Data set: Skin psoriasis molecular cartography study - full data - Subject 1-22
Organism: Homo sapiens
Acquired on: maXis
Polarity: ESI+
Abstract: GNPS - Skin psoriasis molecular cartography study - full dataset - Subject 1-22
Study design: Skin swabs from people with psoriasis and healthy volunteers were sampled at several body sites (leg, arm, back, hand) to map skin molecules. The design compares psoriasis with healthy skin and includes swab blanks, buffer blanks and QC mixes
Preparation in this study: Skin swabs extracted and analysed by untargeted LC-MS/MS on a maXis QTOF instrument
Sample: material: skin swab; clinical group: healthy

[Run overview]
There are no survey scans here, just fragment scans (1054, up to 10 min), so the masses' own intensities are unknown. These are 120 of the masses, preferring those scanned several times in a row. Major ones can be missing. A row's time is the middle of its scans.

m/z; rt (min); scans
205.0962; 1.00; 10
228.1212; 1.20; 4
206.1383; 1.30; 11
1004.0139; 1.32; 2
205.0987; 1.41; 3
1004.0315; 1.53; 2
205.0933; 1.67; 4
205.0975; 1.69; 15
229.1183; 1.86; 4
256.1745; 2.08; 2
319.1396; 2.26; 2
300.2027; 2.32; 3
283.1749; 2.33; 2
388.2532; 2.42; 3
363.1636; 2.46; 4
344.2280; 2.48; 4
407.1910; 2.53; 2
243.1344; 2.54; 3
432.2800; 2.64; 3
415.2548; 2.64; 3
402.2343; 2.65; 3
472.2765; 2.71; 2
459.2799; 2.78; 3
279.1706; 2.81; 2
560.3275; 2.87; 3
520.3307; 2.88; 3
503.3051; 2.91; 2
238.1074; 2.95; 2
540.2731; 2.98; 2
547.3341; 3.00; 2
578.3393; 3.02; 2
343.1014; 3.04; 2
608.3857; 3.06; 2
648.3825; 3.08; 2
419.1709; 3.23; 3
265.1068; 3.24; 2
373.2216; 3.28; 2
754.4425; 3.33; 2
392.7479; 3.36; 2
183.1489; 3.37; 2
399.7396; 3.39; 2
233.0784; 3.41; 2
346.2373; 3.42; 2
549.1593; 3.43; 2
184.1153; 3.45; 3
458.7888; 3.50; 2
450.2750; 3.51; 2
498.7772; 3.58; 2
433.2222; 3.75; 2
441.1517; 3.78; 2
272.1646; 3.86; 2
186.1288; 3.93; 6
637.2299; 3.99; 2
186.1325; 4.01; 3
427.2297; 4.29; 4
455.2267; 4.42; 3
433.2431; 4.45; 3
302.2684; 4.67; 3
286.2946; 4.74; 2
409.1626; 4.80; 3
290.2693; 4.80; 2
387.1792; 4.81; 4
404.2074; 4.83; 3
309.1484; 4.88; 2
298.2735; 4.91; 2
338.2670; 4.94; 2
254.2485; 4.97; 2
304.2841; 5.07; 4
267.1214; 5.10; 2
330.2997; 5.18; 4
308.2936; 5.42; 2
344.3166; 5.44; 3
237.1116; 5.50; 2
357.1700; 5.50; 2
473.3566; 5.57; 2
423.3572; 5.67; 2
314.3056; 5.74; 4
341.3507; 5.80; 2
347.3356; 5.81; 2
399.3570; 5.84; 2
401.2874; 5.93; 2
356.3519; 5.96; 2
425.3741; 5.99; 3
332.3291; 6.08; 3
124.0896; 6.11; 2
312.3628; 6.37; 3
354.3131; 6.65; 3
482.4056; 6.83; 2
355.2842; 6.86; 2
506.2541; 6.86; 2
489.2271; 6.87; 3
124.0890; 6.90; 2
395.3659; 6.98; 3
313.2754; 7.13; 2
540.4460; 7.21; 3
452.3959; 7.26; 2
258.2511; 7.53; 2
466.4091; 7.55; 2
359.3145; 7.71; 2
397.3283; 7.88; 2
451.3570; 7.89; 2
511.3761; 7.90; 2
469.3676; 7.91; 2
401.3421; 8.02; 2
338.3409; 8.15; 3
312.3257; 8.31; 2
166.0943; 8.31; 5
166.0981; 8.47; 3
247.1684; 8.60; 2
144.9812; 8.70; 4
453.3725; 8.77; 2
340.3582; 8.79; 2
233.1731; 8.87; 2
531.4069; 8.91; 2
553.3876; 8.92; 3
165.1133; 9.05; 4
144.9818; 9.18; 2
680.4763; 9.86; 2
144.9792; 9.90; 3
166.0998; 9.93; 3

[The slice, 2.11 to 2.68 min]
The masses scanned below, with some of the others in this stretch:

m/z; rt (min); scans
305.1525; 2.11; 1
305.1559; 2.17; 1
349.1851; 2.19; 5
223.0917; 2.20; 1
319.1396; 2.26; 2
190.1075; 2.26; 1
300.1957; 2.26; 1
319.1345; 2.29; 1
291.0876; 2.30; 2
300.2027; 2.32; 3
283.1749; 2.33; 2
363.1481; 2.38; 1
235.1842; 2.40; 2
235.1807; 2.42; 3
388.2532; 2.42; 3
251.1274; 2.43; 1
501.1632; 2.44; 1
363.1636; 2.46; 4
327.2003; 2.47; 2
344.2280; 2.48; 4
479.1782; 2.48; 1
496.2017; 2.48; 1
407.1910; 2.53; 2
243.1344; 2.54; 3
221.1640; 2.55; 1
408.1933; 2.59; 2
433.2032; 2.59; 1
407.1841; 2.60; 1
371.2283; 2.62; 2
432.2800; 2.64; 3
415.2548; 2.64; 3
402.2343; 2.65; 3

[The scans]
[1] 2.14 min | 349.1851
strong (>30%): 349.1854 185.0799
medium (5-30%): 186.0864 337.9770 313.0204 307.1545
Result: [M+Na]+ of C14H30O8; a weak lead is heptaethylene glycol, OCCOCCOCCOCCOCCOCCOCCO or something close to it. Another ion of the same compound would help confirm this. Estimated probability 0.56.
Fragment ions: 185.0799 = C9H13O4+ | 349.1854 = precursor

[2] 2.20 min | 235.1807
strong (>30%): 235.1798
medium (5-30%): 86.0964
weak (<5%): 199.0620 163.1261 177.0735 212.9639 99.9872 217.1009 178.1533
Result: Ion C14H23N2O+, likely [M+H]+ of C14H22N2O; structure open. Estimated probability 0.85.
Fragment ions: 86.0964 = C5H12N+ | 235.1798 = precursor

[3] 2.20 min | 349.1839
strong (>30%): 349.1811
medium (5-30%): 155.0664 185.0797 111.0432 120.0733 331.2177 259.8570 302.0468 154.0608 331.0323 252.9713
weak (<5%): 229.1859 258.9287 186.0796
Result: Composition C14H30NaO8+; not identified further. Another ion of the same compound would help confirm this.

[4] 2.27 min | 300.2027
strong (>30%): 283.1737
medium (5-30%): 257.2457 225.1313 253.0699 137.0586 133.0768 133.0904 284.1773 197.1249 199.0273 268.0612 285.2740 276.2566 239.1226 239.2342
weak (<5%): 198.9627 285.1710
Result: [M+NH4]+ of C12H26O7, probably Hexaethylene glycol, OCCOCCOCCOCCOCCOCCO. This scan alone may not settle the call. Estimated probability 0.78.
Candidates for C12H26O7 [M+NH4]+, with the chance of each: Hexaethylene glycol, OCCOCCOCCOCCOCCOCCO 78% | other 22%
Fragment ions: 137.0586 = C8H9O2+ | 225.1313 = C9H21O6+ (loss of C3H9NO) | 283.1737 = C12H27O7+ (loss of NH3)

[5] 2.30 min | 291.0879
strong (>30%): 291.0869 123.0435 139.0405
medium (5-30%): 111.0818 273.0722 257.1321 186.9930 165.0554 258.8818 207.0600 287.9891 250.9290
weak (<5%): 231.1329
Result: Composition C15H15O6+; not identified further. This scan alone may not settle the call.

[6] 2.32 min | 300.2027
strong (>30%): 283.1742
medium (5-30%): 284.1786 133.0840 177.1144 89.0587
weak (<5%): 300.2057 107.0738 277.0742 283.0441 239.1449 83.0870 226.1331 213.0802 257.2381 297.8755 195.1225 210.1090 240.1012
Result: Best ion formula, uncertain: C12H30NO7+. Another ion of the same compound would help confirm this. Estimated probability 0.57.
Fragment ions: 89.0587 = C4H9O2+ | 283.1742 = C12H27O7+ (loss of NH3)

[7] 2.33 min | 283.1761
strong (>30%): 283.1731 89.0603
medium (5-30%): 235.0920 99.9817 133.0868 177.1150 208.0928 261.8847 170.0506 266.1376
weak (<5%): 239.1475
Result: Comes out with scan 4, and the two masses fit one molecule, C12H26O7, as [M+NH4]+ there and [M+H]+ here. Tentatively Hexaethylene glycol, OCCOCCOCCOCCOCCOCCO (C12H26O7, [M+H]+). Estimated probability 0.61.
Candidates for C12H26O7 [M+H]+, with the chance of each: Hexaethylene glycol, OCCOCCOCCOCCOCCOCCO 61% | other 39%
Fragment ions: 89.0603 = C4H9O2+ | 133.0868 = C6H13O3+ | 239.1475 = C10H23O6+ (loss of C2H4O) | 283.1731 = precursor

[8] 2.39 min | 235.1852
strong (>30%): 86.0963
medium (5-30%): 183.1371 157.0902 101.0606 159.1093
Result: Small ions: 86.0963 C5H12N+. No formula scored well. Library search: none.

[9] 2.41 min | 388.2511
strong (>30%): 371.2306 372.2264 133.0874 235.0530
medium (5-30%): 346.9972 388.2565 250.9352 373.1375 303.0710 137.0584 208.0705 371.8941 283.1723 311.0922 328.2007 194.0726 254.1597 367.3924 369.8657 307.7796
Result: Best ion formula, uncertain: C16H38NO9+. This scan alone may not settle the call.

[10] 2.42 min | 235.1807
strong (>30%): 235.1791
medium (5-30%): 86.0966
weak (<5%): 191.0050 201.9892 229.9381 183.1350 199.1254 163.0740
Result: Ion C14H23N2O+, likely [M+H]+ of C14H22N2O; structure open. Estimated probability 0.85.
Fragment ions: 86.0966 = C5H12N+ | 235.1791 = precursor

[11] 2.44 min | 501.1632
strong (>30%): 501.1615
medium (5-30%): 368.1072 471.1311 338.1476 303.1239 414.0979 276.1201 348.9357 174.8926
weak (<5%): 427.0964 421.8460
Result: Candidate ion formulas, none certain: C26H26N2NaO7+ 0.11. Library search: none.

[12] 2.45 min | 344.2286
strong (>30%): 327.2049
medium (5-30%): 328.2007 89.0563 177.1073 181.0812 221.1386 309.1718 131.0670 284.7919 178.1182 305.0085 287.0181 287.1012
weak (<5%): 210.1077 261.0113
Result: Composition C14H34NO8+; not identified further. This scan alone may not settle the call.

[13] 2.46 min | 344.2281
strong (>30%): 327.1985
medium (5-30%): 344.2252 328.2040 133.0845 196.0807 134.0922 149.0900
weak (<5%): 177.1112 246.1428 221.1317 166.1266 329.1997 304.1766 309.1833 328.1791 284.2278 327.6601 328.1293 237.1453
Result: [M+NH4]+ of C14H30O8: heptaethylene glycol, OCCOCCOCCOCCOCCOCCOCCO. This scan alone may not settle the call. Estimated probability 0.91.
Candidates for C14H30O8 [M+NH4]+, with the chance of each: heptaethylene glycol, OCCOCCOCCOCCOCCOCCOCCO 91% | other 9%
Fragment ions: 177.1112 = C8H17O4+ (*CCOCCOCCOCCO) | 327.1985 = C14H31O8+ (loss of NH3) | 344.2252 = precursor

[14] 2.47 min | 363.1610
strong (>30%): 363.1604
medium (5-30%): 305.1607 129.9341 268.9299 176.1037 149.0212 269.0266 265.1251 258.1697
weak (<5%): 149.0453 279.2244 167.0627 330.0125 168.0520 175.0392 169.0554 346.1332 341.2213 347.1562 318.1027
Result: Neutral losses: NH3 to 346.1332, C2H7N to 318.1027. No formula scored well. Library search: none.

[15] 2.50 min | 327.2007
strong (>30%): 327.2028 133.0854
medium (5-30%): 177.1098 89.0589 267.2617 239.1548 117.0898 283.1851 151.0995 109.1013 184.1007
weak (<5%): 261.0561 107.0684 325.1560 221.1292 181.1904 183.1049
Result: Comes out with scan 13, and together they fit one molecule, C14H30O8, as [M+NH4]+ there and [M+H]+ here. So this ion is probably C14H31O8+.

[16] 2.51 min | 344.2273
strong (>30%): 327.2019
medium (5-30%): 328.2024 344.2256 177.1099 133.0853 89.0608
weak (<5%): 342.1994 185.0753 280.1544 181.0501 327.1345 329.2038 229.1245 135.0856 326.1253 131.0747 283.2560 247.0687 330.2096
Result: Best ion formula, uncertain: C14H34NO8+. Another ion of the same compound would help confirm this. Estimated probability 0.77.
Fragment ions: 89.0608 = C4H9O2+ | 133.0853 = C6H13O3+ | 327.2019 = C14H31O8+ (loss of NH3) | 344.2256 = precursor

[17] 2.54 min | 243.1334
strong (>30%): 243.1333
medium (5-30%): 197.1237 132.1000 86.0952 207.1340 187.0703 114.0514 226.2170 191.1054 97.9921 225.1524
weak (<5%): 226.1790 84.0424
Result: Composition C11H19N2O4+; not identified further. This scan alone may not settle the call.

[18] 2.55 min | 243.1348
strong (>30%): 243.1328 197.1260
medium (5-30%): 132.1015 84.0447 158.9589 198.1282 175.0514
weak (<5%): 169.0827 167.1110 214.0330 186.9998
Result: Composition C11H19N2O4+; not identified further. This scan alone may not settle the call.

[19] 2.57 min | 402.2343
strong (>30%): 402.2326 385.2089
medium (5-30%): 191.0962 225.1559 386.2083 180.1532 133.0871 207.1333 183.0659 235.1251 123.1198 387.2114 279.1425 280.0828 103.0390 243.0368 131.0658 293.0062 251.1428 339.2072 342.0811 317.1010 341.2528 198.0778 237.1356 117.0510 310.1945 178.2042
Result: Best ion formula, uncertain: C20H33N3NaO4+. This scan alone may not settle the call. Estimated probability 0.62.
Fragment ions: 103.0390 = C4H7O3+ | 183.0659 = C9H11O4+ | 198.0778 = C12H10N2O+• | 207.1333 = C8H19N2O4+ | 225.1559 = C10H22N2NaO2+ | 237.1356 = C14H18N2Na+ | 251.1428 = C18H19O+ | 385.2089 = C20H30N2NaO4+ (loss of NH3) | 402.2326 = precursor

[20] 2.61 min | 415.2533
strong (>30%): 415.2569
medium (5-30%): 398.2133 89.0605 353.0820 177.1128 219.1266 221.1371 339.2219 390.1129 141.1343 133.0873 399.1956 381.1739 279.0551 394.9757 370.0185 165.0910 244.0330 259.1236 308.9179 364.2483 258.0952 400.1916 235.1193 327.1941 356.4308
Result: Best ion formula, uncertain: C18H39O10+.

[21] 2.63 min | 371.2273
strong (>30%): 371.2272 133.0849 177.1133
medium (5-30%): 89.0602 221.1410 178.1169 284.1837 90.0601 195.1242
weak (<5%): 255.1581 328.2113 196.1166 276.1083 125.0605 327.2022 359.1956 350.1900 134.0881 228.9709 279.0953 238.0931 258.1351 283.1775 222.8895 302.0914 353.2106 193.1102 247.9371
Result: Composition C16H35O9+; not identified further. This scan alone may not settle the call. Estimated probability 0.94.
Fragment ions: 89.0602 = C4H9O2+ | 125.0605 = C7H9O2+ | 133.0849 = C6H13O3+ | 177.1133 = C8H17O4+ | 255.1581 = C14H23O4+ | 327.2022 = C14H31O8+ (loss of C2H4O) | 371.2272 = precursor

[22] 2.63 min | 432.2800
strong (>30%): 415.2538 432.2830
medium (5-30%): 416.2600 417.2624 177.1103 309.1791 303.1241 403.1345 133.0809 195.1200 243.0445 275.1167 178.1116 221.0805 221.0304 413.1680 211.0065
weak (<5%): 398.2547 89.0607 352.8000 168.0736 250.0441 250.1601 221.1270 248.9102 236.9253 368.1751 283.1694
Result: [M+NH4]+ of C18H38O10, probably Nonaethylene glycol, OCCOCCOCCOCCOCCOCCOCCOCCOCCO. This scan alone may not settle the call. Estimated probability 0.81.
Candidates for C18H38O10 [M+NH4]+, with the chance of each: Nonaethylene glycol, OCCOCCOCCOCCOCCOCCOCCOCCOCCO 81% | other 19%
Fragment ions: 89.0607 = C4H9O2+ (*CCOCCO) | 221.0805 = C12H13O4+ | 415.2538 = C18H39O10+ (loss of NH3) | 432.2830 = precursor

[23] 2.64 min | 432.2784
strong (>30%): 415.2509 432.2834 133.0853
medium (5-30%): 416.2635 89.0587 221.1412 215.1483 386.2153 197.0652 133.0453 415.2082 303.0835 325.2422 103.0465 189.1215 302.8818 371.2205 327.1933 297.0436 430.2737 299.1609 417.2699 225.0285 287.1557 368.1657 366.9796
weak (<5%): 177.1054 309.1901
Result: [M+NH4]+ of C18H38O10, probably Nonaethylene glycol, OCCOCCOCCOCCOCCOCCOCCOCCOCCO. This scan alone may not settle the call. Estimated probability 0.79.
Candidates for C18H38O10 [M+NH4]+, with the chance of each: Nonaethylene glycol, OCCOCCOCCOCCOCCOCCOCCOCCOCCO 79% | other 21%
Fragment ions: 89.0587 = C4H9O2+ (*CCOCCO) | 133.0853 = C6H13O3+ (*CCOCCOCCO) | 197.0652 = C6H13O7+ | 221.1412 = C13H19NO2+• | 415.2509 = C18H39O10+ (loss of NH3) | 432.2834 = precursor

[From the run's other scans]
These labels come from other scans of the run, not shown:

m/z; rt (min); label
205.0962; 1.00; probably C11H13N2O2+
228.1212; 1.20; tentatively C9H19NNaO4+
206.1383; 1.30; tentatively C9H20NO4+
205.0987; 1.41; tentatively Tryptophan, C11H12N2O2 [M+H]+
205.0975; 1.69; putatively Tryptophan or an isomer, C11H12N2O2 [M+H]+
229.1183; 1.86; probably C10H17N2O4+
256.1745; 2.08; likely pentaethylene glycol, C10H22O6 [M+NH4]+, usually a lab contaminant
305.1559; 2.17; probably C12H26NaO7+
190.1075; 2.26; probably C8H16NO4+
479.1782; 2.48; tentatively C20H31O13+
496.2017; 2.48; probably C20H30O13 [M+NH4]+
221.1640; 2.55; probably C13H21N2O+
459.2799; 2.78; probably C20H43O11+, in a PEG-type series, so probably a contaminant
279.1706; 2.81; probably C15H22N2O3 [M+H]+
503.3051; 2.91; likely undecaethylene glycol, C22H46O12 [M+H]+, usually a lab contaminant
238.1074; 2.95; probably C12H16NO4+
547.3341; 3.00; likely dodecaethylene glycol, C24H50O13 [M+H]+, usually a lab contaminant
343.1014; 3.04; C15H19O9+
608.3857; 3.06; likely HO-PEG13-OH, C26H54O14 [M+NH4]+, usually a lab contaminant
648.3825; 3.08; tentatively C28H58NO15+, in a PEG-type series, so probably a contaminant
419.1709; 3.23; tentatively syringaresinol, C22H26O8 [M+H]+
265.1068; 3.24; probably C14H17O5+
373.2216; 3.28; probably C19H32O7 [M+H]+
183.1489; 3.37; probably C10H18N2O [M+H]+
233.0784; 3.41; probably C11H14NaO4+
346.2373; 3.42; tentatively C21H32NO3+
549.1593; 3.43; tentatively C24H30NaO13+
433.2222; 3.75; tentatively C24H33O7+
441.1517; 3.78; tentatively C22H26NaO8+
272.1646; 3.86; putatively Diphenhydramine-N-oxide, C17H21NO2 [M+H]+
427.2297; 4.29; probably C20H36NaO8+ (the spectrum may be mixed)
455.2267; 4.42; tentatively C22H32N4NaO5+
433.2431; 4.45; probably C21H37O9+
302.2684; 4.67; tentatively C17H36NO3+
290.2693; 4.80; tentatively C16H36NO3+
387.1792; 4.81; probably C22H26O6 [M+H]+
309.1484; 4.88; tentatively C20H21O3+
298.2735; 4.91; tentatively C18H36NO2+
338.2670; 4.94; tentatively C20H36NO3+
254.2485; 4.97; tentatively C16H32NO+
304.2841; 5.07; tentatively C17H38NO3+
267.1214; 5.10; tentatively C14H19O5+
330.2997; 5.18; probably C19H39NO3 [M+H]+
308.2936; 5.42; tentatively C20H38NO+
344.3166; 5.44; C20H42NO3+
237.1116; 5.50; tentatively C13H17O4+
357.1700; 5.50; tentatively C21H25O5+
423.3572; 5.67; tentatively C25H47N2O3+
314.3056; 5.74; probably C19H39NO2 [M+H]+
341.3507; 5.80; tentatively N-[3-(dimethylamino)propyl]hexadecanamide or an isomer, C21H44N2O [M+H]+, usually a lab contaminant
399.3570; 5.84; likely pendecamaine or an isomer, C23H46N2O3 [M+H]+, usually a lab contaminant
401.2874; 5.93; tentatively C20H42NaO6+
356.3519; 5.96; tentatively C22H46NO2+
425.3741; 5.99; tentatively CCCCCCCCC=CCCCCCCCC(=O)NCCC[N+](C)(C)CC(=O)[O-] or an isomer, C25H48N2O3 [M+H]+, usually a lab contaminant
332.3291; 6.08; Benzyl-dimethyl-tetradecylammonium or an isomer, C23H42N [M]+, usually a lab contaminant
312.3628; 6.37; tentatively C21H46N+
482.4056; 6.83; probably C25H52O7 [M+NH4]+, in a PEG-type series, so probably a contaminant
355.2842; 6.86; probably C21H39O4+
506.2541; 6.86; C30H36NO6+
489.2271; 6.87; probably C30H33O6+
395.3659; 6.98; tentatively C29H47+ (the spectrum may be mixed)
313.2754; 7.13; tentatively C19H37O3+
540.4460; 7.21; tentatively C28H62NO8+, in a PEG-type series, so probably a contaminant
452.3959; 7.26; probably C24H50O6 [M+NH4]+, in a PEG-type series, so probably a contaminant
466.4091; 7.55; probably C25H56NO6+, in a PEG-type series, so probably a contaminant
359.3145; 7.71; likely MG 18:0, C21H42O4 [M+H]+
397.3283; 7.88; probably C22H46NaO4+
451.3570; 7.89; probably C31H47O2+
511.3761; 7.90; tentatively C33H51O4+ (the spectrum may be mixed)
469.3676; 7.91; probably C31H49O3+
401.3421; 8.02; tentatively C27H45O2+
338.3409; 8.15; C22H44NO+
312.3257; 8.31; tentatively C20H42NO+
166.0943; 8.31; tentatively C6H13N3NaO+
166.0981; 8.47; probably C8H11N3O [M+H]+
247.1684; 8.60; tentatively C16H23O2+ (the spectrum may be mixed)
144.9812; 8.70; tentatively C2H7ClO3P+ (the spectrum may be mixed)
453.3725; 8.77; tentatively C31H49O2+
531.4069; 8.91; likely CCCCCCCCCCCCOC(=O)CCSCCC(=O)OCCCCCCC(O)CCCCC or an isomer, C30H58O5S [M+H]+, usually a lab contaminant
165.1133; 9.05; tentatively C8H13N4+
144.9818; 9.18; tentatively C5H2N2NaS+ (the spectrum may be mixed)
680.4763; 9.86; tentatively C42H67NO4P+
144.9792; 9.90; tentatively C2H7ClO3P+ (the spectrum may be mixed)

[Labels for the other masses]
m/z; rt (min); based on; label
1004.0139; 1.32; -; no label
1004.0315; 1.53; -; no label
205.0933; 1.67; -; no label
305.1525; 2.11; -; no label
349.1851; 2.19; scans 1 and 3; tentatively heptaethylene glycol or an isomer, C14H30O8 [M+Na]+, usually a lab contaminant
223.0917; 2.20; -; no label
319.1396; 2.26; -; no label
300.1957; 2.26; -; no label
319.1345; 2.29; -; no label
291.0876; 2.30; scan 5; probably C15H15O6+
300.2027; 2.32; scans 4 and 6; likely Hexaethylene glycol, C12H26O7 [M+NH4]+, usually a lab contaminant
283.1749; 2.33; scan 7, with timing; probably [M+H]+ of the molecule that gives 300.2027 (likely Hexaethylene glycol), usually a lab contaminant
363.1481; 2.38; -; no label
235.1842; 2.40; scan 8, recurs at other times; no label (perhaps background, or a peak's tail)
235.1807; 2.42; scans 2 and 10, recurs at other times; probably C14H22N2O [M+H]+ (perhaps background, or a peak's tail)
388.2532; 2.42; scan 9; tentatively C16H38NO9+, in a PEG-type series, so probably a contaminant
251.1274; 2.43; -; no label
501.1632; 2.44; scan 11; no label
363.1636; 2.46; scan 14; no label
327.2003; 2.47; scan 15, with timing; probably [M+H]+ of the molecule that gives 344.2280 (likely heptaethylene glycol), usually a lab contaminant
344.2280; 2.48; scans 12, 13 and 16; likely heptaethylene glycol, C14H30O8 [M+NH4]+, usually a lab contaminant
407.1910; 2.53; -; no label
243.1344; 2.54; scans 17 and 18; probably C11H19N2O4+
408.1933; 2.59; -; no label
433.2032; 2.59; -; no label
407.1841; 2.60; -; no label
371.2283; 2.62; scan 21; probably C16H35O9+, in a PEG-type series, so probably a contaminant
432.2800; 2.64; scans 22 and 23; likely Nonaethylene glycol, C18H38O10 [M+NH4]+, usually a lab contaminant
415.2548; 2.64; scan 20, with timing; probably [M+H]+ of the molecule that gives 432.2800 (likely Nonaethylene glycol), usually a lab contaminant
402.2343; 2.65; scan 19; tentatively C20H33N3NaO4+
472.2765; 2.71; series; likely an ethoxylated polymer, in a series with steps of C2H4O
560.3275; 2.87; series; likely an ethoxylated polymer, in a series with steps of C2H4O
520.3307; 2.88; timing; probably [M+NH4]+ of the molecule that gives 503.3051 (likely undecaethylene glycol), usually a lab contaminant
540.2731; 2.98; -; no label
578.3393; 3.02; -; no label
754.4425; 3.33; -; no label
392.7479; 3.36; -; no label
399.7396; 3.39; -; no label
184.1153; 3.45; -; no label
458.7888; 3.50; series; likely an ethoxylated polymer, in a series with steps of C2H4O
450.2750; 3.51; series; likely an ethoxylated polymer, in a series with steps of C2H4O
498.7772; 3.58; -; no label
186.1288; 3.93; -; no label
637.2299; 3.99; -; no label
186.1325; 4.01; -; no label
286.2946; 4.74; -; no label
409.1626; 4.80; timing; probably [M+Na]+ of the molecule that gives 387.1792 (C22H26O6)
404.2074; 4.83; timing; probably [M+NH4]+ of the molecule that gives 387.1792 (C22H26O6)
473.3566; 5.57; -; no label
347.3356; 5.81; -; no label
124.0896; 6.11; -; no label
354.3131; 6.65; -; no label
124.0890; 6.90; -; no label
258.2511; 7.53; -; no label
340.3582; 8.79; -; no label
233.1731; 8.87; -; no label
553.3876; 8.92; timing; probably [M+Na]+ of the molecule that gives 531.4069 (likely CCCCCCCCCCCCOC(=O)CCSCCC(=O)OCCCCCCC(O)CCCCC or an isomer), usually a lab contaminant
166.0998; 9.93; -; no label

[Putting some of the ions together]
- At 2.32 min, 2 masses probably come from one molecule, likely Hexaethylene glycol (C12H26O7), usually a lab contaminant: 300.2027 [M+NH4]+ and 283.1749 [M+H]+.
- At 2.48 min, 2 masses probably come from one molecule, likely heptaethylene glycol (C14H30O8), usually a lab contaminant: 344.2280 [M+NH4]+ and 327.2003 [M+H]+.
- At 2.64 min, 2 masses probably come from one molecule, likely Nonaethylene glycol (C18H38O10), usually a lab contaminant: 432.2800 [M+NH4]+ and 415.2548 [M+H]+.
- At 2.91 min, 2 masses probably come from one molecule, likely undecaethylene glycol (C22H46O12), usually a lab contaminant: 503.3051 [M+H]+ and 520.3307 [M+NH4]+.
- At 4.81 min, 3 masses probably come from one molecule, C22H26O6: 387.1792 [M+H]+, 409.1626 [M+Na]+ and 404.2074 [M+NH4]+.
- At 8.91 min, 2 masses probably come from one molecule, likely CCCCCCCCCCCCOC(=O)CCSCCC(=O)OCCCCCCC(O)CCCCC or an isomer (C30H58O5S), usually a lab contaminant: 531.4069 [M+H]+ and 553.3876 [M+Na]+.